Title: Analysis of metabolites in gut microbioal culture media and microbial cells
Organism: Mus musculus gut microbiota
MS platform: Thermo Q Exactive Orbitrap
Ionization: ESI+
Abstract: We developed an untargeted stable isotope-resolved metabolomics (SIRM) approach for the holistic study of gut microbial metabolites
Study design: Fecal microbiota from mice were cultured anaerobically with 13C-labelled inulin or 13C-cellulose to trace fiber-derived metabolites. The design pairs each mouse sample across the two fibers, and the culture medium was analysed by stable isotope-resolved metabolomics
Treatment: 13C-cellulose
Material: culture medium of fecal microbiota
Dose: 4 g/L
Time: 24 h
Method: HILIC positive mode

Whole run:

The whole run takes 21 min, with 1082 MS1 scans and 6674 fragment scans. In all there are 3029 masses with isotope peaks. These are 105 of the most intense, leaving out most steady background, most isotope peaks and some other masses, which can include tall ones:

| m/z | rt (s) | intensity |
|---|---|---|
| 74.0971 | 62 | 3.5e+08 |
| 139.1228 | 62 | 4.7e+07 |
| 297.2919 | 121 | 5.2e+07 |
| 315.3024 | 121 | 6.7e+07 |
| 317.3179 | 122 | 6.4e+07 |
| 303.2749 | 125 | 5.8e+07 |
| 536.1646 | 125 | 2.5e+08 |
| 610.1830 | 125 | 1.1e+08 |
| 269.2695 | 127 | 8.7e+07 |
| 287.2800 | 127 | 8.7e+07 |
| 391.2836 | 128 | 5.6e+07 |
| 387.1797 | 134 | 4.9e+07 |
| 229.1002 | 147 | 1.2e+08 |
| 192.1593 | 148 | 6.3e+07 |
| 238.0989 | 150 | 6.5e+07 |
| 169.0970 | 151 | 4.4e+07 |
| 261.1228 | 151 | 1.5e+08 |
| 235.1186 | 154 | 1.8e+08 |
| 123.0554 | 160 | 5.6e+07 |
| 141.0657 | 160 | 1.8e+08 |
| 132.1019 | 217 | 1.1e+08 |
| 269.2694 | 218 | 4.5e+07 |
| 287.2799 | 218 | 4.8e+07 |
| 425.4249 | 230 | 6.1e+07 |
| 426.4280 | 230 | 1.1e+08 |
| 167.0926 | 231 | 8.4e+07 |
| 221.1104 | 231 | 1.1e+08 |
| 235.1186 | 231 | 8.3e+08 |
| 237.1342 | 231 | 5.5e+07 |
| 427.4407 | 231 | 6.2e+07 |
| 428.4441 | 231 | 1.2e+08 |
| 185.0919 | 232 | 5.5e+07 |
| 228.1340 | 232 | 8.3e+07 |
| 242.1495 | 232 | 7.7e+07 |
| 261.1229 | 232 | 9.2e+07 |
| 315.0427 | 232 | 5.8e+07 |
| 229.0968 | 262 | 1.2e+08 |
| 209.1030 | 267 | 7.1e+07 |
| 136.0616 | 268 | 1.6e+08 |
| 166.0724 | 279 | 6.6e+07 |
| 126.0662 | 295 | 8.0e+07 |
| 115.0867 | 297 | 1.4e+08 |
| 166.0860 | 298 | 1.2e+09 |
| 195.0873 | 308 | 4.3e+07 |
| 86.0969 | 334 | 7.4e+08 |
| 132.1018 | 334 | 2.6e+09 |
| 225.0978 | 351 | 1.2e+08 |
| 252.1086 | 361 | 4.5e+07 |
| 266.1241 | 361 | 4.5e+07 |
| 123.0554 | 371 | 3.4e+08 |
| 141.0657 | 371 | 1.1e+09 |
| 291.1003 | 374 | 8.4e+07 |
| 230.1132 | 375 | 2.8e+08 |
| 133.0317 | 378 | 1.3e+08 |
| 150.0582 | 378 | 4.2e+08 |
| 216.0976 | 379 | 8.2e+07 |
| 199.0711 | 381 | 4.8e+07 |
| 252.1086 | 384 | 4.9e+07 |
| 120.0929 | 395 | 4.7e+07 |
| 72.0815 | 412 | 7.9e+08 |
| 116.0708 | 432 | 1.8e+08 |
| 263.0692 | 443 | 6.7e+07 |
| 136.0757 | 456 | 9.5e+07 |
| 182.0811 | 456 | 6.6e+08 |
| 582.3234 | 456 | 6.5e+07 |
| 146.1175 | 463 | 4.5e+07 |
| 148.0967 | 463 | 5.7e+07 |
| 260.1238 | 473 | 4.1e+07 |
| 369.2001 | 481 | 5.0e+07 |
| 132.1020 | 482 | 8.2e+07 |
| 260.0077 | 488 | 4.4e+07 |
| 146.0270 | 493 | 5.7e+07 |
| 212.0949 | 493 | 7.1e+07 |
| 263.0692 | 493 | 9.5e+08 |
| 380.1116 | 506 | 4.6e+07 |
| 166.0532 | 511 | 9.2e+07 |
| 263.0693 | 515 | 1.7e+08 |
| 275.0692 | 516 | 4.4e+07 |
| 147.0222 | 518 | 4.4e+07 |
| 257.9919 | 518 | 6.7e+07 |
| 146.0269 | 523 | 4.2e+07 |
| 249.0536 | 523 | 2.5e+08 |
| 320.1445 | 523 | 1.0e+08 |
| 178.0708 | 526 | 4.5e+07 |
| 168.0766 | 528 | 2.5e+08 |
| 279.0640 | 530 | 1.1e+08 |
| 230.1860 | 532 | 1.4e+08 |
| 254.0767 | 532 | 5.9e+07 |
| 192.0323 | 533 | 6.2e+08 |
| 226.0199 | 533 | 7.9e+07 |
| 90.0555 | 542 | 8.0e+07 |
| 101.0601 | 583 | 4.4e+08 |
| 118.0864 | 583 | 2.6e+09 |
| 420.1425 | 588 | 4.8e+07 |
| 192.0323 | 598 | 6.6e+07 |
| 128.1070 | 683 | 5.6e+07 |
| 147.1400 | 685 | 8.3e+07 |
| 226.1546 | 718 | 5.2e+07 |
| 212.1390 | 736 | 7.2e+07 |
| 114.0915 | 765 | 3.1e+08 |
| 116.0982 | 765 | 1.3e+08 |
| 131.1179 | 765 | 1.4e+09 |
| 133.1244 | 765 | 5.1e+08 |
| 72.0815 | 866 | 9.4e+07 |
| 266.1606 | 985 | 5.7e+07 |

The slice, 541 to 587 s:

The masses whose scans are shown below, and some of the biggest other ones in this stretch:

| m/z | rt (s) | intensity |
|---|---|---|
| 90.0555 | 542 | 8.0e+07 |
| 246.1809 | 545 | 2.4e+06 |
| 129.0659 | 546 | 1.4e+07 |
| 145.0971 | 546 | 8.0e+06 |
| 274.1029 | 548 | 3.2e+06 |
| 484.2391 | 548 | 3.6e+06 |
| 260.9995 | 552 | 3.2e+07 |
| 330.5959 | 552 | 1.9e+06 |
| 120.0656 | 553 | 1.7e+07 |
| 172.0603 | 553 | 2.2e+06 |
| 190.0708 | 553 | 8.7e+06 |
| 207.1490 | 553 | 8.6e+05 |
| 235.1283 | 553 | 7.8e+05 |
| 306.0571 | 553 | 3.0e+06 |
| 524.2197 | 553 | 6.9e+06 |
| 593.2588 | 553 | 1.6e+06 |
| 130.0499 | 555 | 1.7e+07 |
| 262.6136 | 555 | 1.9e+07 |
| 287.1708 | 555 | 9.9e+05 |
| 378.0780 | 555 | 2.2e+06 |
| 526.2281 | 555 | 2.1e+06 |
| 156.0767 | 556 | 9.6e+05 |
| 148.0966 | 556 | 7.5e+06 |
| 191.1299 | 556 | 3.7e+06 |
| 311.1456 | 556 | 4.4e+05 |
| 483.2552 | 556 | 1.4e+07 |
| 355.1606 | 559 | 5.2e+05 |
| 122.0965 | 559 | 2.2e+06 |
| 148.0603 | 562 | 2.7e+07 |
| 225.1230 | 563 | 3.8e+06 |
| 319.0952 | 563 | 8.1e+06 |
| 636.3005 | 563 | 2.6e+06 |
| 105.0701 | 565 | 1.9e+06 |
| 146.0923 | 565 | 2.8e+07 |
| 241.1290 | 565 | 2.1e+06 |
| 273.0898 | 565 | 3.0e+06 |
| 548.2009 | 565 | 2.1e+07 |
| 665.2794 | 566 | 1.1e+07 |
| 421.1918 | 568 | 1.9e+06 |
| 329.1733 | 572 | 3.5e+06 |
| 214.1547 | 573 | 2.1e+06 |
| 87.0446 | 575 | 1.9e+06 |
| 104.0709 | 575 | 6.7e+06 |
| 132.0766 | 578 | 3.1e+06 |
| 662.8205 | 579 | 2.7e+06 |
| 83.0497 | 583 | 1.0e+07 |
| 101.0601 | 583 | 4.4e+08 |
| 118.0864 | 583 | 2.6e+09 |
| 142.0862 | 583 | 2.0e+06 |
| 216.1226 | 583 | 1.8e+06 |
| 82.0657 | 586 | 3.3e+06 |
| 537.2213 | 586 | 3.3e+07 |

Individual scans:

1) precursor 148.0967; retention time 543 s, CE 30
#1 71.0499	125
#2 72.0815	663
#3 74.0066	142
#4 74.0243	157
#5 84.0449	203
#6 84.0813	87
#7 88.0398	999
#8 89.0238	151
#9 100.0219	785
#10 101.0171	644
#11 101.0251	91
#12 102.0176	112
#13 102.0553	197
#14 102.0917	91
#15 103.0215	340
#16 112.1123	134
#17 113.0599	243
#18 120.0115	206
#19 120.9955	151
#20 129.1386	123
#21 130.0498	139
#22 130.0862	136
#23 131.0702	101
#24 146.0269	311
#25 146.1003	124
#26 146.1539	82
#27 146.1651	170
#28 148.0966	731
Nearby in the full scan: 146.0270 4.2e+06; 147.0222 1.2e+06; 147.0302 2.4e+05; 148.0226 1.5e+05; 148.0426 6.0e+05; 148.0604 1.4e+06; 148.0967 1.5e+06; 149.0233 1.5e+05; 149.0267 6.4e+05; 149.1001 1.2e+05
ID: Fragment formulas: 113.0599 C6H9O2+, 102.0553 C4H8NO2+, 88.0398 C3H6NO2+, 84.0449 C4H6NO+, 74.0243 C2H4NO2+, 72.0815 C4H10N+. The ion is C6H14NO3+. The spectrum may be mixed.

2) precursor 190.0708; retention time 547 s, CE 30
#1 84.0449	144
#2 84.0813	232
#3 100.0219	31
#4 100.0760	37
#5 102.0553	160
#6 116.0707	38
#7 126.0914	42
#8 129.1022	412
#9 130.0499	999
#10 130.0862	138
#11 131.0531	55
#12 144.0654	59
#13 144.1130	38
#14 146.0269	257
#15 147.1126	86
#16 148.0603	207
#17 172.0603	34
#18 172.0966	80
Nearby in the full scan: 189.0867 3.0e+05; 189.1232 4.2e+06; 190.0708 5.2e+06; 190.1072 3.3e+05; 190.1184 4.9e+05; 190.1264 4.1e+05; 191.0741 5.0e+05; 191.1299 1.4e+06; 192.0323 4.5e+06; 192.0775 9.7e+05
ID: Assigned ions: 148.0603 C5H10NO4+, 130.0499 C5H8NO3+, 102.0553 C4H8NO2+, 84.0813 C5H10N+. C7H12NO5+; most likely C7H11NO5 as [M+H]+. No structure assigned.
Structure candidates for C7H11NO5 [M+H]+, most likely first: N-acetyl-dl-glutamic acid, CC(=O)NC(CCC(=O)O)C(=O)O, p=0.49 | not listed, p=0.51

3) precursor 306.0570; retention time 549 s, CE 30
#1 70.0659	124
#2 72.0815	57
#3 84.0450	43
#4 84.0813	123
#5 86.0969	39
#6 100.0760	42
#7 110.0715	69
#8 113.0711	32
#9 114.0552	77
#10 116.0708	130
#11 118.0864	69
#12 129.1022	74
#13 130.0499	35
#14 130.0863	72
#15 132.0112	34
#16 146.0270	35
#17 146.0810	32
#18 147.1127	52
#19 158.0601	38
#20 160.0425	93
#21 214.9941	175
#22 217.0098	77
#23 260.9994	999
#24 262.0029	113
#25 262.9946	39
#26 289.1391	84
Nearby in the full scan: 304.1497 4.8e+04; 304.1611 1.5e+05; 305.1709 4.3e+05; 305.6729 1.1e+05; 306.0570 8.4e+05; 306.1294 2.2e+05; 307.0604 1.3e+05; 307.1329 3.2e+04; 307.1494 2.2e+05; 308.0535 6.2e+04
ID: Ion formula probably C10H16N3O4S2+. This ion alone may not settle the call.

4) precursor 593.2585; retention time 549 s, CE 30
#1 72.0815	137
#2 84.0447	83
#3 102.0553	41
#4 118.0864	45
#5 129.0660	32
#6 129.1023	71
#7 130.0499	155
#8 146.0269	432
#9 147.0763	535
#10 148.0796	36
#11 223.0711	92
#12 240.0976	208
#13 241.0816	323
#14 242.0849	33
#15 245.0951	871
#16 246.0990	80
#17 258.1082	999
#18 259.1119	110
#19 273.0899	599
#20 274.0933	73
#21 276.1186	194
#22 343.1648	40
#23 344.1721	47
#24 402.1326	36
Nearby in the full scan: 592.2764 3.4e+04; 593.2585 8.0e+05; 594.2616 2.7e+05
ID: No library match. No confident formula. Low-mass fragments fit 147.0763 C5H11N2O3+, 130.0499 C5H8NO3+, 84.0447 C4H6NO+, 72.0815 C4H10N+.

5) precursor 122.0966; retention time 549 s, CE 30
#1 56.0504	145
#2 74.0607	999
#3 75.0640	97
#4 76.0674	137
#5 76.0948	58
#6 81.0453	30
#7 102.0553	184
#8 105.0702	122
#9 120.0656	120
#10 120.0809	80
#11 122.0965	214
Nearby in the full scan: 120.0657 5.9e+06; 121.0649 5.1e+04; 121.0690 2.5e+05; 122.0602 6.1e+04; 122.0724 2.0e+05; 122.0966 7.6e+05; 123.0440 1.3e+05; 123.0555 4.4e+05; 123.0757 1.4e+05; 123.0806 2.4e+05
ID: C8H12N+; most likely C8H11N as [M+H]+. No structure assigned. Some main peaks are unassigned, so the spectrum may be mixed.

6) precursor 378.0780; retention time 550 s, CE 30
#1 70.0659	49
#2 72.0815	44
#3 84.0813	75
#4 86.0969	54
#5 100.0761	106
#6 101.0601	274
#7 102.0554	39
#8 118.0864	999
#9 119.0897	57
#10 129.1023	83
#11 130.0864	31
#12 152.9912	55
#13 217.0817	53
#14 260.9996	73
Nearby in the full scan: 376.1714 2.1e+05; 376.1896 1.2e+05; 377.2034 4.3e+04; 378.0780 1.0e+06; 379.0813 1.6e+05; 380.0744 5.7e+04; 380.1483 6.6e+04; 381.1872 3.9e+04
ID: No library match. Ranked ion formulas (unconfirmed): C12H16N3O11+ 0.80; C13H20N3O6S2+ 0.13. Top candidate: [M+H]+ of C12H15N3O11. Under C12H16N3O11+: assigned ions: 129.1023 C6H13N2O+, 118.0864 C5H12NO2+, 101.0601 C5H9O2+, 100.0761 C5H10NO+.

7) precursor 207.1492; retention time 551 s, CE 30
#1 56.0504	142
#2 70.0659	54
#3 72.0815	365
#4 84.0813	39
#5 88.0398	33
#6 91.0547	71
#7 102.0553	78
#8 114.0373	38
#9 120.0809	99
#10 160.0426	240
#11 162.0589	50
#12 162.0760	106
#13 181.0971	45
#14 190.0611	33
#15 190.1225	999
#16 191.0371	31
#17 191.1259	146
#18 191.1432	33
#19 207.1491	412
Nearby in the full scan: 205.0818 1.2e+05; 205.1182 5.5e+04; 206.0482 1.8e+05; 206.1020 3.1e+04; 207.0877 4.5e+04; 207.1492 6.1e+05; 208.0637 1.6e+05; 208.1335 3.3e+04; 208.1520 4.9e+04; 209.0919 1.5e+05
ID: C12H19N2O+; most likely C12H18N2O as [M+H]+. No structure assigned.
Structure candidates for C12H18N2O [M+H]+, most likely first: N-(4-aminobutyl)-2-phenylacetamide, NCCCCNC(=O)Cc1ccccc1 (in silico), p=0.16 | not listed, p=0.84

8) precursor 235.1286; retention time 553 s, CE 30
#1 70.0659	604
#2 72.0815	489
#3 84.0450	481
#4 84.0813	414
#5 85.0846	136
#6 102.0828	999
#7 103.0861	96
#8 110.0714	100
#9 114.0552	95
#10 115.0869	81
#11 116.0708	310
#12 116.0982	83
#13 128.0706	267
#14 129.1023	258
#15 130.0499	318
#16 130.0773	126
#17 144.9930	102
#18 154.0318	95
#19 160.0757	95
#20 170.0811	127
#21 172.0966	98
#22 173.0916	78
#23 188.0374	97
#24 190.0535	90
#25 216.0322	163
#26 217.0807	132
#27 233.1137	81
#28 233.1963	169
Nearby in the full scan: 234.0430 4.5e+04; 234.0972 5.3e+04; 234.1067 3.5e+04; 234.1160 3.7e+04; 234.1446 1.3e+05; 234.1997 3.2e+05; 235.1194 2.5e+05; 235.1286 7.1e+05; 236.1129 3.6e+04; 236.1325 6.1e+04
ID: Ion formula probably C9H19N2O5+. The call may need more than this one scan.
Structure candidates for C9H15NO5 [M+NH4]+, most likely first: 2-(butanoylamino)pentanedioic acid, CCCC(=O)NC(CCC(=O)O)C(=O)O, p=0.43 | not listed, p=0.57

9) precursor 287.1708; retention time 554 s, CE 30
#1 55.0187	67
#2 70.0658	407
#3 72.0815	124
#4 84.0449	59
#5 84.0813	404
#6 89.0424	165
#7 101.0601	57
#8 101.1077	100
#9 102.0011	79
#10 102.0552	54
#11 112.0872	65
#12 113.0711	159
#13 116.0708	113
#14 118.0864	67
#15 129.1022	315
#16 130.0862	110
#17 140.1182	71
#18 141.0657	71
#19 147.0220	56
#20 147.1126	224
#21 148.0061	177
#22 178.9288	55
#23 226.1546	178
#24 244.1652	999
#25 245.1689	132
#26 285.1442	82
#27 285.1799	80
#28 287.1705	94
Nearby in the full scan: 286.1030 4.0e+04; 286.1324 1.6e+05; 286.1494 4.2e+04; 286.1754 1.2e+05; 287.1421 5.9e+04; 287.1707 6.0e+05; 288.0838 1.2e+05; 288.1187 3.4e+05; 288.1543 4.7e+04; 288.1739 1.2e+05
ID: C12H23N4O4+; most likely C12H22N4O4 as [M+H]+. No structure assigned.
Structure candidates for C12H22N4O4 [M+H]+, most likely first: NCCCCC(NC(=O)C1CCCN1C(N)=O)C(=O)O (in silico), p=0.16 | not listed, p=0.84

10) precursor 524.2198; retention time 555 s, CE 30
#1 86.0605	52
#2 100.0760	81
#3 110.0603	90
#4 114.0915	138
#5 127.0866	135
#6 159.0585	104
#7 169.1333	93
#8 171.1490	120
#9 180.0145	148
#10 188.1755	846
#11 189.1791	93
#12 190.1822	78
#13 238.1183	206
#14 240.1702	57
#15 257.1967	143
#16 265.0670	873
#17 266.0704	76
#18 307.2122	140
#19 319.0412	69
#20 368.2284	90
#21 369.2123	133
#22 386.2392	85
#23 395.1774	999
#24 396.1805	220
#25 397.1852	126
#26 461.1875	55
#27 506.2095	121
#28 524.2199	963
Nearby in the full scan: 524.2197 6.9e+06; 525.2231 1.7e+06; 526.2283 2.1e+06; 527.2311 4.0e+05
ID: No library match. No confident formula. Neutral losses: H2O to 506.2095, C5H7NO3 to 395.1774. Low-mass fragments fit 86.0605 C4H8NO+.

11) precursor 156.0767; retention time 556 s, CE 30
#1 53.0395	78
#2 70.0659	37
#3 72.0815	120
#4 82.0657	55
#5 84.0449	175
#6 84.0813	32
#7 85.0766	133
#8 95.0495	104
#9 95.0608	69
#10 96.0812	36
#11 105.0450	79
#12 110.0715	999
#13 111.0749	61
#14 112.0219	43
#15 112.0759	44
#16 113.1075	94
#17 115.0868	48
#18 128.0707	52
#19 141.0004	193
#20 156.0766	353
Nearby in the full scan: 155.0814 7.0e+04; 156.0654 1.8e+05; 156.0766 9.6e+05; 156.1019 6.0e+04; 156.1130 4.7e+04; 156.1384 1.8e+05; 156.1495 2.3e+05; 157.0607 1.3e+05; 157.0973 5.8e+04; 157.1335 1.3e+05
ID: The ion is C6H10N3O2+.

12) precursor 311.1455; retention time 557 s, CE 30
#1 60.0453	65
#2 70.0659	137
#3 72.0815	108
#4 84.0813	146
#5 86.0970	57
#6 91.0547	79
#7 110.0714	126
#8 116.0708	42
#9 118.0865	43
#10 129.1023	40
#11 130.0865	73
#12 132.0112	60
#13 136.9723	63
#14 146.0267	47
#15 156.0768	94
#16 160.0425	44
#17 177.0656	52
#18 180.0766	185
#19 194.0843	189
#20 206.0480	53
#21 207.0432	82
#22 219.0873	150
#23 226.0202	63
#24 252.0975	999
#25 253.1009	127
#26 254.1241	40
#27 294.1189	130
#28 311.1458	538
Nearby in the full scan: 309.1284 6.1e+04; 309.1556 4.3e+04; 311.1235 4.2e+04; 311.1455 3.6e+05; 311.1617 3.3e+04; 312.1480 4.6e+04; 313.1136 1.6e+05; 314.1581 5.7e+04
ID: Tentatively histidine, NC(Cc1c[nH]cn1)C(=O)O (C6H9N3O2, [2M+H]+). This ion alone may not settle the call.

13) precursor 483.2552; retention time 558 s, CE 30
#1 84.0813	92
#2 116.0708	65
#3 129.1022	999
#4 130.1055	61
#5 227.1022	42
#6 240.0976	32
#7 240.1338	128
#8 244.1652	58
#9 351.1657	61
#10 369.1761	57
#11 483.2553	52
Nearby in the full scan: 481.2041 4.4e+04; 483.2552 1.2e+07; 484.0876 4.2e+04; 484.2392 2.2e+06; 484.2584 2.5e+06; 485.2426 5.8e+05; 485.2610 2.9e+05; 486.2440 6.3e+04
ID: C21H35N6O7+; most likely C21H34N6O7 as [M+H]+. No structure assigned.
Structure candidates for C21H34N6O7 [M+H]+, most likely first: NCCCCC(NC(=O)C(CCC(N)=O)NC(=O)C1CCC(=O)N1)C(=O)N1CCCC1C(=O)O (in silico), p=0.20 | not listed, p=0.80

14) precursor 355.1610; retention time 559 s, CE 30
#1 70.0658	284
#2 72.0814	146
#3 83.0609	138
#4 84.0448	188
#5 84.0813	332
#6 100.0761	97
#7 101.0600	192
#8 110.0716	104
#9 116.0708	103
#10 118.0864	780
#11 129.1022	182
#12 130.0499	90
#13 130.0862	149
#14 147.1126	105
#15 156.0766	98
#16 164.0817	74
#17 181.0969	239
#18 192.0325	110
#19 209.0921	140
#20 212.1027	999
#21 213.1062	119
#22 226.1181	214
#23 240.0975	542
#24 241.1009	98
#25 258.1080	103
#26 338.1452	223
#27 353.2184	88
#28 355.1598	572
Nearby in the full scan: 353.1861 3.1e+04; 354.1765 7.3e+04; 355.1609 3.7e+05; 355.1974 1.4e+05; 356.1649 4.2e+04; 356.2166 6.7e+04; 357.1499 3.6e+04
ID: Peaks explained: 240.0975 C10H14N3O4+, 212.1027 C9H14N3O3+, 118.0864 C5H12NO2+. C15H23N4O6+; most likely C15H22N4O6 as [M+H]+. No structure assigned.

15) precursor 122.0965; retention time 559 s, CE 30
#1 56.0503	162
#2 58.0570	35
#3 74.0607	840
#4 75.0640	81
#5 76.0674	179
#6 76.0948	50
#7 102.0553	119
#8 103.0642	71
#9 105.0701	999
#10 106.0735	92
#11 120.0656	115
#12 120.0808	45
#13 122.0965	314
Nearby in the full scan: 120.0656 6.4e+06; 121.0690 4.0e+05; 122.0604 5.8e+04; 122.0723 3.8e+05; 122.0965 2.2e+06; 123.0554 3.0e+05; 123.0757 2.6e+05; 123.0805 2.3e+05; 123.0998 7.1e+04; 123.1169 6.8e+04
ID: C8H12N+; most likely C8H11N as [M+H]+. No structure assigned.

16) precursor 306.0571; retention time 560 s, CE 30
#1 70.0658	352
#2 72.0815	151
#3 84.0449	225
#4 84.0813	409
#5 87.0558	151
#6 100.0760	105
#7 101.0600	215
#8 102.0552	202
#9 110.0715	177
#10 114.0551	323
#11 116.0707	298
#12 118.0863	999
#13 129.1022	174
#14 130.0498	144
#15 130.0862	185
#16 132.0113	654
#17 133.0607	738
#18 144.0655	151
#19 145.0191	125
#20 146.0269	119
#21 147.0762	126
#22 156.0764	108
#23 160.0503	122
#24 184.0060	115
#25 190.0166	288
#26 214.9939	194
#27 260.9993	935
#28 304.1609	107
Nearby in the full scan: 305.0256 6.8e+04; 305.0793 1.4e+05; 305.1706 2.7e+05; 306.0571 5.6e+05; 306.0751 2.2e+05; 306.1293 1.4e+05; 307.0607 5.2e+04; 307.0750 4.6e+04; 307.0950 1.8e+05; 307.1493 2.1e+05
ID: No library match. Ranked ion formulas (unconfirmed): C9H12N3O9+ 0.50; C10H16N3O4S2+ 0.42. Neutral losses: C2H7N to 260.9993, C3H9NO2 to 214.9939. Low-mass fragments fit 118.0863 C5H12NO2+, 116.0707 C5H10NO2+, 114.0551 C5H8NO2+, 84.0813 C5H10N+, 70.0658 C4H8N+. Commonly read as 84.0813 (lysine or pipecolate immonium), 70.0658 (proline immonium), though other structures fit.

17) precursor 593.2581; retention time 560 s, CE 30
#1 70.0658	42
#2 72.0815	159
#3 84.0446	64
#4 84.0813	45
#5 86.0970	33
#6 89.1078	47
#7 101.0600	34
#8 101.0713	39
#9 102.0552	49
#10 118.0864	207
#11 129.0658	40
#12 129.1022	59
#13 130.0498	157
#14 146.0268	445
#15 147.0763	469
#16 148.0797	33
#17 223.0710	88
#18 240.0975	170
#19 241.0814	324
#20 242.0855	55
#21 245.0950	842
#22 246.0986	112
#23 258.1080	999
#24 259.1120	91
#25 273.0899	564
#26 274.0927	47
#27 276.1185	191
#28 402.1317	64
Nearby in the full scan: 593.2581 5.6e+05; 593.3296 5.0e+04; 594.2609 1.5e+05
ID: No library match. No confident formula. Low-mass fragments fit 147.0763 C5H11N2O3+, 130.0498 C5H8NO3+, 118.0864 C5H12NO2+, 84.0446 C4H6NO+, 72.0815 C4H10N+.

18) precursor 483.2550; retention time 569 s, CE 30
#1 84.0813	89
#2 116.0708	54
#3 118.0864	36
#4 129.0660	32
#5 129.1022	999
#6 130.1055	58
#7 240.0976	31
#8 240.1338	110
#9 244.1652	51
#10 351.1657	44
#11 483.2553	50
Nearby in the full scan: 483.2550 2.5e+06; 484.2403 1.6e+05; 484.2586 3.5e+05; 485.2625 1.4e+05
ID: C21H35N6O7+; most likely C21H34N6O7 as [M+H]+. No structure assigned.
Structure candidates for C21H34N6O7 [M+H]+, most likely first: NCCCCC(NC(=O)C(CCC(N)=O)NC(=O)C1CCC(=O)N1)C(=O)N1CCCC1C(=O)O (in silico), p=0.20 | not listed, p=0.80

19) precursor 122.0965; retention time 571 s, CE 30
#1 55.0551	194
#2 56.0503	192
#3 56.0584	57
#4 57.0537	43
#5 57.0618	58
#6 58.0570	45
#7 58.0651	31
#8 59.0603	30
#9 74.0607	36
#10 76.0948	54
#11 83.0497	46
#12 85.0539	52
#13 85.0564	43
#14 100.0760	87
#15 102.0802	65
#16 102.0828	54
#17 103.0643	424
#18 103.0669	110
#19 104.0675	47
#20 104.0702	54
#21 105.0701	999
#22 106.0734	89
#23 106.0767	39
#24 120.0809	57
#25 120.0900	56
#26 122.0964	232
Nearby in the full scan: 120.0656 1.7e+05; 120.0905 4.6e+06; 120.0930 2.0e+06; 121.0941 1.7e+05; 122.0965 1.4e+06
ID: C8H12N+; most likely C8H11N as [M+H]+. No structure assigned.
Structure candidates for C8H11N [M+H]+, most likely first: Phenethylamine, NCCc1ccccc1, p=0.17 | not listed, p=0.83

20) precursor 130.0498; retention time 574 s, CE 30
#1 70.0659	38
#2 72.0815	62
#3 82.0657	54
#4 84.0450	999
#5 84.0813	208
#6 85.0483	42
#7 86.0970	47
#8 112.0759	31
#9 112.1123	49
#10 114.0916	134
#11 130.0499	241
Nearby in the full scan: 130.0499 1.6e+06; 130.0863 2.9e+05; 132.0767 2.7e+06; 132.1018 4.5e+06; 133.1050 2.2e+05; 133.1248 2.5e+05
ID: This mass peaks at the same time as that of scan 2, which has this ion among its fragments, so it may be a piece formed before the scan. From this scan alone: C5H8NO3+; most likely C5H7NO3 as [M+H]+. No structure assigned.
Structure candidates, most likely first: Pyroglutamic acid, O=C1CCC(C(=O)O)N1 as [M+H]+, p=0.08 | 4-hydroxy-2,3-dihydro-1H-pyrrole-2-carboxylic acid, O=C(O)C1CC(O)=CN1 as [M+H]+, p=0.08 | 3,4-dihydro-2H-1,4-oxazine-3-carboxylic acid, O=C(O)C1COC=CN1 as [M+H]+, p=0.05 | glutamic acid, NC(CCC(=O)O)C(=O)O as [M+H-H2O]+, p=0.05 | not listed, p=0.74

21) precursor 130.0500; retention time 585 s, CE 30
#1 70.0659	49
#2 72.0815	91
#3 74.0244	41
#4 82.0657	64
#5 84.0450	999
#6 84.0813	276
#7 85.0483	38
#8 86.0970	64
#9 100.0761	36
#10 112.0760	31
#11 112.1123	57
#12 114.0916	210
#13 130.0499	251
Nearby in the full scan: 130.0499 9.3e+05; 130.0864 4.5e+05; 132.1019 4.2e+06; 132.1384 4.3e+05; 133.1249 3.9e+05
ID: This mass peaks at the same time as that of scan 2, which has this ion among its fragments, so it may be a piece formed before the scan. Without that clue: Assigned product ions: 84.0450 C4H6NO+, 74.0244 C2H4NO2+. C5H8NO3+; most likely C5H7NO3 as [M+H]+. No structure assigned.
Structure candidates, most likely first: Pyroglutamic acid, O=C1CCC(C(=O)O)N1 as [M+H]+, p=0.08 | 4-hydroxy-2,3-dihydro-1H-pyrrole-2-carboxylic acid, O=C(O)C1CC(O)=CN1 as [M+H]+, p=0.08 | 3,4-dihydro-2H-1,4-oxazine-3-carboxylic acid, O=C(O)C1COC=CN1 as [M+H]+, p=0.05 | glutamic acid, NC(CCC(=O)O)C(=O)O as [M+H-H2O]+, p=0.05 | not listed, p=0.74

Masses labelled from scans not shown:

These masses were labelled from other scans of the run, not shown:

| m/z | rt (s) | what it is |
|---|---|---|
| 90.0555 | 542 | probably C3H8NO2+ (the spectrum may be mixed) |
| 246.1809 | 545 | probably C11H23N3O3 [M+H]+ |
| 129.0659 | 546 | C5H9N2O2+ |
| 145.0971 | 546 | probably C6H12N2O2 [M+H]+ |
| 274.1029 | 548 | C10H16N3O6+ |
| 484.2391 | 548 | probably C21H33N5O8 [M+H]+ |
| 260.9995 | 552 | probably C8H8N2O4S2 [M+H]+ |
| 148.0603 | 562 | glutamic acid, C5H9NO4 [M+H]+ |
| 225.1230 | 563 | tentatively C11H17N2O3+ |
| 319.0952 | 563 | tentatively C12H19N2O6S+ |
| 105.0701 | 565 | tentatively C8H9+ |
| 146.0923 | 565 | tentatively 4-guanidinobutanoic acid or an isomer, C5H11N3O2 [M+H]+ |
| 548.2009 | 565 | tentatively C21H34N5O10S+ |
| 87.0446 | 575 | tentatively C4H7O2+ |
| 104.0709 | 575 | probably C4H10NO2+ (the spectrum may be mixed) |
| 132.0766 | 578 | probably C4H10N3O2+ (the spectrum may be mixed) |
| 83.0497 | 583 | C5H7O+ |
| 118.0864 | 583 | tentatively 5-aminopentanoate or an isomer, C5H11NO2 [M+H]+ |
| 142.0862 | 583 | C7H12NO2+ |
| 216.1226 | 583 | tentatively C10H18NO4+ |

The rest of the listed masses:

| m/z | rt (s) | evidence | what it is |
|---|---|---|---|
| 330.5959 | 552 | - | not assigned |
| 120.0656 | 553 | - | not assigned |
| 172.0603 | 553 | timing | probably [M+H-H2O]+ of the molecule that gives 190.0708 (C7H11NO5) |
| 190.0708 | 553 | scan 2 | probably C7H11NO5 [M+H]+ |
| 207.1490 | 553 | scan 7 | probably C12H18N2O [M+H]+ |
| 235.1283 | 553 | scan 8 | tentatively C9H19N2O5+ |
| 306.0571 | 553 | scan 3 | tentatively C10H16N3O4S2+ |
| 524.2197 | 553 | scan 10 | not assigned |
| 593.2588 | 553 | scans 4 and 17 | not assigned |
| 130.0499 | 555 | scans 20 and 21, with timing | C5H8NO3+, probably an in-source fragment of the molecule that gives 190.0708 (C7H11NO5) |
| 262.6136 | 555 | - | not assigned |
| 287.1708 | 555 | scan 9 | probably C12H22N4O4 [M+H]+ |
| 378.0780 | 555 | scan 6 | not assigned |
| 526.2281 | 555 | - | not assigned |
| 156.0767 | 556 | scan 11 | C6H10N3O2+ |
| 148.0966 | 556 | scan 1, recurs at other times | probably C6H14NO3+ (the spectrum may be mixed) (perhaps background, or a peak's tail) |
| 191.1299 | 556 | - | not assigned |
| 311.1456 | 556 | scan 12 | tentatively histidine, C6H9N3O2 [2M+H]+ |
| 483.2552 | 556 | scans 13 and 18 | probably C21H34N6O7 [M+H]+ |
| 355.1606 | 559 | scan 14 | probably C15H22N4O6 [M+H]+ |
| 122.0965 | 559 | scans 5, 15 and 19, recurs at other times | probably C8H11N [M+H]+ (the spectrum may be mixed) (perhaps background, or a peak's tail) |
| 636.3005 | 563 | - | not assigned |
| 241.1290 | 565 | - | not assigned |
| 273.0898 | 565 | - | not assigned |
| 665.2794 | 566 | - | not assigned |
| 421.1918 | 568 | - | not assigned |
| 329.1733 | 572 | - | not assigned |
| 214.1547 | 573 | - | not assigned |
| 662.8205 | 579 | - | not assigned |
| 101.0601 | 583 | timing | probably [M+H-NH3]+ of the molecule that gives 118.0864 (tentatively 5-aminopentanoate or an isomer) |
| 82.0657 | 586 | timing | probably [M+H-2H2O]+ of the molecule that gives 118.0864 (tentatively 5-aminopentanoate or an isomer) |
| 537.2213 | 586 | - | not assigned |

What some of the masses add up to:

- At 553 s, 3 masses probably come from one molecule, C7H11NO5: 190.0708 [M+H]+, 172.0603 [M+H-H2O]+ and 130.0499 fragment.
- At 583 s, 3 masses probably come from one molecule, tentatively 5-aminopentanoate or an isomer (C5H11NO2): 118.0864 [M+H]+, 82.0657 [M+H-2H2O]+ and 101.0601 [M+H-NH3]+.